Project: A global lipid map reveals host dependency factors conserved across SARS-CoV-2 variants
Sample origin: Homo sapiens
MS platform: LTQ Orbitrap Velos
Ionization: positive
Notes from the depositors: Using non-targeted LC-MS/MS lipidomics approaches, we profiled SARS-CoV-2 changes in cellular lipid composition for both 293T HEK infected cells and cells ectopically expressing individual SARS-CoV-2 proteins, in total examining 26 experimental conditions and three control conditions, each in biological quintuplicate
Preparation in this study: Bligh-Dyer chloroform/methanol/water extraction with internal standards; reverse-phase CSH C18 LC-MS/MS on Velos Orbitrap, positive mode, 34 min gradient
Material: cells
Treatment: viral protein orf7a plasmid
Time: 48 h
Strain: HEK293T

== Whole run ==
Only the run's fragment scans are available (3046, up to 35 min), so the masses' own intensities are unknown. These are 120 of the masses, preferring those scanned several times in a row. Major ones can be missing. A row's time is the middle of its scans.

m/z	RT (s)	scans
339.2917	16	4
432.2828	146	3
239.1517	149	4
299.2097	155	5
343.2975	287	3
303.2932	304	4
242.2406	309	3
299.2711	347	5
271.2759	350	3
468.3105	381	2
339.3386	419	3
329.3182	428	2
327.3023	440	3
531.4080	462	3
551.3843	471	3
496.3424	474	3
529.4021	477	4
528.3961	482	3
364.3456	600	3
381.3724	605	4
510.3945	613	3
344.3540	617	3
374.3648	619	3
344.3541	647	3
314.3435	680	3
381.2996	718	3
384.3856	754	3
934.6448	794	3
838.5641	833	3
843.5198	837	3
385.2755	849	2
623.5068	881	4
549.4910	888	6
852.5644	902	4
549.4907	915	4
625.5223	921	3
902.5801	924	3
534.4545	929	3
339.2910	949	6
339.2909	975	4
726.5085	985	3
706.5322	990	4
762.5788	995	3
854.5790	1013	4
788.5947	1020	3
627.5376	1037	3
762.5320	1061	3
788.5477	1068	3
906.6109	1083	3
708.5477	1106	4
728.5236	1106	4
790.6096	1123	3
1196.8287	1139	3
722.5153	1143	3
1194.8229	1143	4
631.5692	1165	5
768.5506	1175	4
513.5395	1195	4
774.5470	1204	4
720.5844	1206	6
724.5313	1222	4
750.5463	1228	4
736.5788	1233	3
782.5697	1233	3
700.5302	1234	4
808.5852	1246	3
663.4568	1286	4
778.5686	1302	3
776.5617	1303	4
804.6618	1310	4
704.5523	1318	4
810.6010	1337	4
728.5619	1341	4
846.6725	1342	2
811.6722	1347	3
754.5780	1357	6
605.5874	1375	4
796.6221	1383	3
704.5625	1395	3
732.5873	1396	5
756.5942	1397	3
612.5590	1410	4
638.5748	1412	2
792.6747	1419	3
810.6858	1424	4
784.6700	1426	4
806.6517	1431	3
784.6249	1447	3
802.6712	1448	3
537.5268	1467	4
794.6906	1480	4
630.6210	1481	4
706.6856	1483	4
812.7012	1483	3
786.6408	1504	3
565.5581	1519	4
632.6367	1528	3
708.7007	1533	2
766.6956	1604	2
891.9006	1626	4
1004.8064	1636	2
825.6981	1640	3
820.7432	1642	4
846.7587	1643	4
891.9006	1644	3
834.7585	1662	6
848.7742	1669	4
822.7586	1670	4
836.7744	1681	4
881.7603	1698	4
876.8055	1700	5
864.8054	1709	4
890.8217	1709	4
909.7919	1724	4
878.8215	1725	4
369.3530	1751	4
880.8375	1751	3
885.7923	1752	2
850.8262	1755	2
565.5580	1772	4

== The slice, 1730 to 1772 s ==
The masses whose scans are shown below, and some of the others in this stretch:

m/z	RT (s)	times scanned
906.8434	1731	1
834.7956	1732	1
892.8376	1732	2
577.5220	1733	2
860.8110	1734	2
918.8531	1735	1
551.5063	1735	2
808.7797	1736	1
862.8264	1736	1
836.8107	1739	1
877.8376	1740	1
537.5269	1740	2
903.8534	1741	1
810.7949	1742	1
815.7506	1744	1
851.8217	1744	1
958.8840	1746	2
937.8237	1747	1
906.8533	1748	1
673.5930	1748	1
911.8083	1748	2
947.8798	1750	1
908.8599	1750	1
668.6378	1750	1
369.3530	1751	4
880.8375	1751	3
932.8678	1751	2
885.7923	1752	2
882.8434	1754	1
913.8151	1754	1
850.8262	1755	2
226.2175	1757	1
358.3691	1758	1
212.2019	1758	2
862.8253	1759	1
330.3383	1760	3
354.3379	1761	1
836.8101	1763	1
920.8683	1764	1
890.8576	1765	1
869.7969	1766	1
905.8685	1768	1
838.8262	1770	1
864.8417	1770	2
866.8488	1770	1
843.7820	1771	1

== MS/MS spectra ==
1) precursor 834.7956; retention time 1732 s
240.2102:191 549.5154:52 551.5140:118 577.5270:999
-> Best ion formula, uncertain: C53H104NO5+. Some main peaks are unassigned, so the spectrum may be mixed.

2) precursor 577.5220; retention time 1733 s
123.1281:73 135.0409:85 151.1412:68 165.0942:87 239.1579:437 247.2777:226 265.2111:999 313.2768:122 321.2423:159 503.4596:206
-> Best ion formula, uncertain: C37H69O4+. A better scan would help confirm this. Some main peaks are unassigned, so the spectrum may be mixed.

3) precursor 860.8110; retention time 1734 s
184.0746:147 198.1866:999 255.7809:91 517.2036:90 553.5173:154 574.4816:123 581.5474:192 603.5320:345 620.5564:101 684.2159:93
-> Best ion formula, uncertain: C55H106NO5+.
Peak formulas, by exact mass: m/z 198.1866 C12H24NO+

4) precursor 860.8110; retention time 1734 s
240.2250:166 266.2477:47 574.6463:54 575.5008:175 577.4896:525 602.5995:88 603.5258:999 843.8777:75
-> Best ion formula, uncertain: C55H106NO5+. A better scan would help confirm this.
Peak formulas, by exact mass: m/z 603.5258 C38H69NO4+•
Possible structures for C55H105NO5 [M+H]+ (probability): CCCCCC=CCCCCCCCC(=O)OCCCCCCCCCCCCCCC(=O)NC(CO)C(O)C=CCCCCCCCCCCCCCCCCCCCC, p=0.05; CCCCCC=CCCCCCCCC(=O)OCCCCCCCCCCCCCCCCCC(=O)NC(CO)C(O)C=CCCCCCCCCCCCCCCCCC, p=0.04; CCCCCC=CCCCCCCCC(=O)OCCCCCCCCCCCCCCCC(=O)NC(CO)C(O)C=CCCCCCCCCCCCCCCCCCCC, p=0.04; CCCCCC=CCCCCCCCC(=O)OCCCCCCCCCCCCCCCCCCCCCCCC(=O)NC(CO)C(O)C=CCCCCCCCCCCC, p=0.04; CCCCCC=CCCCCCCCC(=O)OCCCCCCCCCCCCCCCCC(=O)NC(CO)C(O)C=CCCCCCCCCCCCCCCCCCC, p=0.04; not listed, p=0.79

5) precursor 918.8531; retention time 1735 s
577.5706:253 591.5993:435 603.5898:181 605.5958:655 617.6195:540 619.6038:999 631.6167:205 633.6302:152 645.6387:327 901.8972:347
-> Best ion formula, uncertain: C58H112NO6+.

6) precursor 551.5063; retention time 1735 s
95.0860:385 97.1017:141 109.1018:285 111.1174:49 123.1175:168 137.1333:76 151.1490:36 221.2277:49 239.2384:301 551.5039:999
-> The ion is C35H67O4+. Likely class: Glycerolipids.
Peak formulas, by exact mass: m/z 551.5039 C35H67O4+ (precursor); m/z 239.2384 C16H31O+; m/z 221.2277 C16H29+; m/z 151.1490 C11H19+; m/z 137.1333 C10H17+; m/z 123.1175 C9H15+; m/z 111.1174 C8H15+; m/z 109.1018 C8H13+; m/z 97.1017 C7H13+; m/z 95.0860 C7H11+

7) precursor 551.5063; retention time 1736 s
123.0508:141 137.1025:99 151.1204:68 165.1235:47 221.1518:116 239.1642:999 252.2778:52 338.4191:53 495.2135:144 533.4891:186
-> The ion is C35H67O4+. A better scan would help confirm this.

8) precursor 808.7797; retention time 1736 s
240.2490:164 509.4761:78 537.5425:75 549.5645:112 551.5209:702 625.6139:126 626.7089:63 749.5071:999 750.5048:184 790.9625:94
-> Best ion formula, uncertain: C51H102NO5+. A better scan would help confirm this. Some main peaks are unassigned, so the spectrum may be mixed.

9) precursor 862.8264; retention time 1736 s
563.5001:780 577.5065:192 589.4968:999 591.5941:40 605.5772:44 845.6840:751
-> Best ion formula, uncertain: C55H108NO5+. A better scan would help confirm this. Some main peaks are unassigned, so the spectrum may be mixed.

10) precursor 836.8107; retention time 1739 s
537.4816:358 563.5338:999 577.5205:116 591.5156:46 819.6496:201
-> Best ion formula, uncertain: C53H106NO5+. Some main peaks are unassigned, so the spectrum may be mixed.

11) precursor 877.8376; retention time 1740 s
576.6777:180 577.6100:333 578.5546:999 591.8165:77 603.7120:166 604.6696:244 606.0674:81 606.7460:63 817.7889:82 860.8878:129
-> Best ion formula, uncertain: C55H109N2O5+.

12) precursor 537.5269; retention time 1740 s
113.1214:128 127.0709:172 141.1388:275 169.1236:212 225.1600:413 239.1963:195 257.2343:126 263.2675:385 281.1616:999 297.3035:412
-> Low-mass fragments fit 169.1236 C10H17O2+, 141.1388 C8H17N2+. No confident formula. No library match.

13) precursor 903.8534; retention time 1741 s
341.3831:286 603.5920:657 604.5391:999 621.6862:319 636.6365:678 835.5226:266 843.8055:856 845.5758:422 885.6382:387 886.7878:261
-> Best ion formula, uncertain: C57H111N2O5+. Another ion of the same compound would help confirm this.

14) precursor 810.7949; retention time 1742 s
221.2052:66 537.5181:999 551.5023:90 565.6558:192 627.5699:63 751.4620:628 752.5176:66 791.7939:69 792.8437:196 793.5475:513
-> Best ion formula, uncertain: C51H104NO5+. Some main peaks are unassigned, so the spectrum may be mixed.

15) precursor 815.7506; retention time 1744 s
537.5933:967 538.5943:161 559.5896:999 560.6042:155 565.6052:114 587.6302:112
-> Best ion formula, uncertain: C51H100NaO5+. Another ion of the same compound would help confirm this.

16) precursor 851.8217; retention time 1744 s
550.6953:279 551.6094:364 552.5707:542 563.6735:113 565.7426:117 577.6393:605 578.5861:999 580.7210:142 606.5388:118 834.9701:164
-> Best ion formula, uncertain: C53H107N2O5+. A better scan would help confirm this.

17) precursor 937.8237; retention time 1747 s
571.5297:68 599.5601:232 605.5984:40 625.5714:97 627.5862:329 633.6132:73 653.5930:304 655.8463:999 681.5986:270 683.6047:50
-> The ion is C59H110NaO6+. A better scan would help confirm this.

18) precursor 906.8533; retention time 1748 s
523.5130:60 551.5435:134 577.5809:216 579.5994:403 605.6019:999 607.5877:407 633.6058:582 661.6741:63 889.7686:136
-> Best ion formula, uncertain: C57H112NO6+. A better scan would help confirm this.

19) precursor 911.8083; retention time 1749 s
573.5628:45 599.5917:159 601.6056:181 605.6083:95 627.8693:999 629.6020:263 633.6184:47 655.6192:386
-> The ion is C57H108NaO6+. A better scan would help confirm this.

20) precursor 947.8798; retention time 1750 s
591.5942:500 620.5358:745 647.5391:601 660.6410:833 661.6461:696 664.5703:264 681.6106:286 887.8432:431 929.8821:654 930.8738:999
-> Best ion formula, uncertain: C59H115N2O6+. Another ion of the same compound would help confirm this.

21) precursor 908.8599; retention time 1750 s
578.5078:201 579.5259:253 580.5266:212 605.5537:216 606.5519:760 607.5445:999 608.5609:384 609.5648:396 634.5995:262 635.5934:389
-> The ion is C57H112NO6+. The selected precursor is its M+2 isotope peak.

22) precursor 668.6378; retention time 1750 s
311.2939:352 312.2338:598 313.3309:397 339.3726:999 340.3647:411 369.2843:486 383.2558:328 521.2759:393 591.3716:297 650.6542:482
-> Best ion formula, uncertain: C45H82NO2+. A better scan would help confirm this.

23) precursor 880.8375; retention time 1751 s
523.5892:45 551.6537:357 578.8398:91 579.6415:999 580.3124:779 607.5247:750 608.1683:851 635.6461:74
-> Best ion formula, uncertain: C55H110NO6+. Some main peaks are unassigned, so the spectrum may be mixed.

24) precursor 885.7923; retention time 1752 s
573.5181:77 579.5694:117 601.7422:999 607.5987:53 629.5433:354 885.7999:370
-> The ion is C55H106NaO6+. A better scan would help confirm this.

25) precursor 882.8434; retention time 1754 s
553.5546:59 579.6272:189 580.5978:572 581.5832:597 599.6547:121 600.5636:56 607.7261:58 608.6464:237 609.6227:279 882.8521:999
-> Best ion formula, uncertain: C55H110NO6+. The selected precursor is its M+2 isotope peak.

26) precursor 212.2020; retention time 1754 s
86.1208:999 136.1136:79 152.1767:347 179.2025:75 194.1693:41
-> Best ion formula, uncertain: C13H26NO+. Some main peaks are unassigned, so the spectrum may be mixed.

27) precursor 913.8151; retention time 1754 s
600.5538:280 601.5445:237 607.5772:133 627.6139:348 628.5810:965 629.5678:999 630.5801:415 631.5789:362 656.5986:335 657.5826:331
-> Best ion formula, uncertain: C57H108NaO6+. The selected precursor is its M+2 isotope peak.

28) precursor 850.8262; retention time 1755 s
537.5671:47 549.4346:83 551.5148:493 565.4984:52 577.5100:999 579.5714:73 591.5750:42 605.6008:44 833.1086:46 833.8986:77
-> Best ion formula, uncertain: C54H108NO5+. Some main peaks are unassigned, so the spectrum may be mixed.

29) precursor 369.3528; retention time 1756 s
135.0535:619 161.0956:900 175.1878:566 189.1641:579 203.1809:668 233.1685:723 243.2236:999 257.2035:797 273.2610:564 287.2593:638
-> The ion is C27H45+. A better scan would help confirm this. Some main peaks are unassigned, so the spectrum may be mixed.

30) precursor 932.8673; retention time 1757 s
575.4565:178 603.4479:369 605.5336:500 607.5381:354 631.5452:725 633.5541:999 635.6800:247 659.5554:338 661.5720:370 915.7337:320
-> Best ion formula, uncertain: C59H114NO6+. Some main peaks are unassigned, so the spectrum may be mixed.

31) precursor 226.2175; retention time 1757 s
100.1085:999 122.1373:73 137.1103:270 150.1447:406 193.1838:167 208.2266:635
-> Best ion formula, uncertain: C14H28NO+. A better scan would help confirm this. Some main peaks are unassigned, so the spectrum may be mixed.

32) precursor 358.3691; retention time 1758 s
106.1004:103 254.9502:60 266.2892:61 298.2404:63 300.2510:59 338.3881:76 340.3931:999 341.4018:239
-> Best ion formula, uncertain: C22H48NO2+. A better scan would help confirm this.

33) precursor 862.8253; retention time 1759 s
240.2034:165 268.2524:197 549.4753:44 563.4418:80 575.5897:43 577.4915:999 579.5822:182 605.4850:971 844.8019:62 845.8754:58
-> Best ion formula, uncertain: C55H108NO5+. A better scan would help confirm this. Some main peaks are unassigned, so the spectrum may be mixed.

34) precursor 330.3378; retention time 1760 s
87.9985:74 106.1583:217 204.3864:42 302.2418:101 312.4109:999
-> The ion is C20H44NO2+. Some main peaks are unassigned, so the spectrum may be mixed.

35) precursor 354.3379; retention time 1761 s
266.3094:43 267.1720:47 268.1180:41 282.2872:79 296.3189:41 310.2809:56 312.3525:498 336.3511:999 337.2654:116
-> Best ion formula, uncertain: C22H44NO2+. A better scan would help confirm this. Some main peaks are unassigned, so the spectrum may be mixed.

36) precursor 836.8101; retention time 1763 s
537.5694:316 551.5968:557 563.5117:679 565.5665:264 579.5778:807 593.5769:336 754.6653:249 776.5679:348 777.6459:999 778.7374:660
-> Best ion formula, uncertain: C53H106NO5+.

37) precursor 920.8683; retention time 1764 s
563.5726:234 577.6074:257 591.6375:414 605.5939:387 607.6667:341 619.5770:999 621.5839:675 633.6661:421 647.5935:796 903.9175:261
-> The ion is C58H114NO6+.

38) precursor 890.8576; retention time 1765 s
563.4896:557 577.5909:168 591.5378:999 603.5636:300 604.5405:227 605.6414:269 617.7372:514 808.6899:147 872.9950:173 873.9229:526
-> Best ion formula, uncertain: C57H112NO5+.

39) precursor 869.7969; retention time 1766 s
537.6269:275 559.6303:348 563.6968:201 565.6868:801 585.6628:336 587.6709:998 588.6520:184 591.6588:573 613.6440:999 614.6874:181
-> Best ion formula, uncertain: C55H106NaO5+. Another ion of the same compound would help confirm this.

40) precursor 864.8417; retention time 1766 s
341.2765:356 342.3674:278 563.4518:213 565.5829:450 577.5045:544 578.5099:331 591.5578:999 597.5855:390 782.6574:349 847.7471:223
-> Best ion formula, uncertain: C55H110NO5+.

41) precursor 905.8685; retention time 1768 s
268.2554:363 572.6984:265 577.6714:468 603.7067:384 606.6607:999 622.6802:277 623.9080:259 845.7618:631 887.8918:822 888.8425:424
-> Best ion formula, uncertain: C57H113N2O5+.

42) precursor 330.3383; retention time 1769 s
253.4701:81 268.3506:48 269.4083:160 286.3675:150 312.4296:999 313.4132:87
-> Best ion formula, uncertain: C20H44NO2+. A better scan would help confirm this. Some main peaks are unassigned, so the spectrum may be mixed.

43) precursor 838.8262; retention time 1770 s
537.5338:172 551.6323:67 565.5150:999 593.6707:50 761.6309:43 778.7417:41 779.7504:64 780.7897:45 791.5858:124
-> Best ion formula, uncertain: C53H108NO5+. A better scan would help confirm this. Some main peaks are unassigned, so the spectrum may be mixed.

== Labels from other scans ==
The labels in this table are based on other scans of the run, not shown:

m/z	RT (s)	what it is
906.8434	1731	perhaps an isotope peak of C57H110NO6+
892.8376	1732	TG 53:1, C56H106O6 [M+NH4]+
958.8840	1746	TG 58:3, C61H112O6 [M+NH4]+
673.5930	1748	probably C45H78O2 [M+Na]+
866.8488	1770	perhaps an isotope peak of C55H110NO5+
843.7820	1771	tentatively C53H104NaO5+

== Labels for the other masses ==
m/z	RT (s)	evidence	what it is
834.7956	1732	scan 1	tentatively C53H104NO5+ (the spectrum may be mixed)
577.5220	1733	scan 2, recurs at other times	tentatively C37H69O4+ (the spectrum may be mixed) (perhaps background, or a peak's tail)
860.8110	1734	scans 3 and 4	tentatively C55H106NO5+
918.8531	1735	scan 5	tentatively C58H112NO6+
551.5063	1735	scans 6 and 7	C35H67O4+
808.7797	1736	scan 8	tentatively C51H102NO5+ (the spectrum may be mixed)
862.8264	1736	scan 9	tentatively C55H108NO5+ (the spectrum may be mixed)
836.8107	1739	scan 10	tentatively C53H106NO5+ (the spectrum may be mixed)
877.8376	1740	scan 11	tentatively C55H109N2O5+
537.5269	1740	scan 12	unlabelled
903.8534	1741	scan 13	tentatively C57H111N2O5+
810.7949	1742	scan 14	tentatively C51H104NO5+ (the spectrum may be mixed)
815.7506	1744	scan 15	tentatively C51H100NaO5+
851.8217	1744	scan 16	tentatively C53H107N2O5+
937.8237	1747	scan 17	probably C59H110NaO6+
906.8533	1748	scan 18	tentatively C57H112NO6+
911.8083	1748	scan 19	probably C57H108NaO6+
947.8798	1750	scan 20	tentatively C59H115N2O6+
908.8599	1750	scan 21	perhaps an isotope peak of C57H112NO6+
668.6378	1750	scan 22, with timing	probably [M+NH4]+ of the molecule that gives 673.5930 (C45H78O2)
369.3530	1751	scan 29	probably C27H45+ (the spectrum may be mixed)
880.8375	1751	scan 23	tentatively C55H110NO6+ (the spectrum may be mixed)
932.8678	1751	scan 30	tentatively C59H114NO6+ (the spectrum may be mixed)
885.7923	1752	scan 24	probably C55H106NaO6+
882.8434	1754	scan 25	perhaps an isotope peak of C55H110NO6+
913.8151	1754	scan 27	perhaps an isotope peak of C57H108NaO6+
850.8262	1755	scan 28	tentatively C54H108NO5+ (the spectrum may be mixed)
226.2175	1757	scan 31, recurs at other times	tentatively C14H28NO+ (the spectrum may be mixed) (perhaps background, or a peak's tail)
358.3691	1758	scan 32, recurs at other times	tentatively C22H48NO2+ (perhaps background, or a peak's tail)
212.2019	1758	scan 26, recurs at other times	tentatively C13H26NO+ (the spectrum may be mixed) (perhaps background, or a peak's tail)
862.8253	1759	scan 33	tentatively C55H108NO5+ (the spectrum may be mixed)
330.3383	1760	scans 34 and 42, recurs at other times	probably C20H44NO2+ (the spectrum may be mixed) (perhaps background, or a peak's tail)
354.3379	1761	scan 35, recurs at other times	tentatively C22H44NO2+ (the spectrum may be mixed) (perhaps background, or a peak's tail)
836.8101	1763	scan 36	tentatively C53H106NO5+
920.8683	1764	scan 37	probably C58H114NO6+
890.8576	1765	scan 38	tentatively C57H112NO5+
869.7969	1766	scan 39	tentatively C55H106NaO5+
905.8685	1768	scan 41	tentatively C57H113N2O5+
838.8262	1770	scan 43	tentatively C53H108NO5+ (the spectrum may be mixed)
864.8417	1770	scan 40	tentatively C55H110NO5+

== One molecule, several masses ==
- At 1748 s, 2 masses probably come from one molecule, C45H78O2: 673.5930 [M+Na]+ and 668.6378 [M+NH4]+.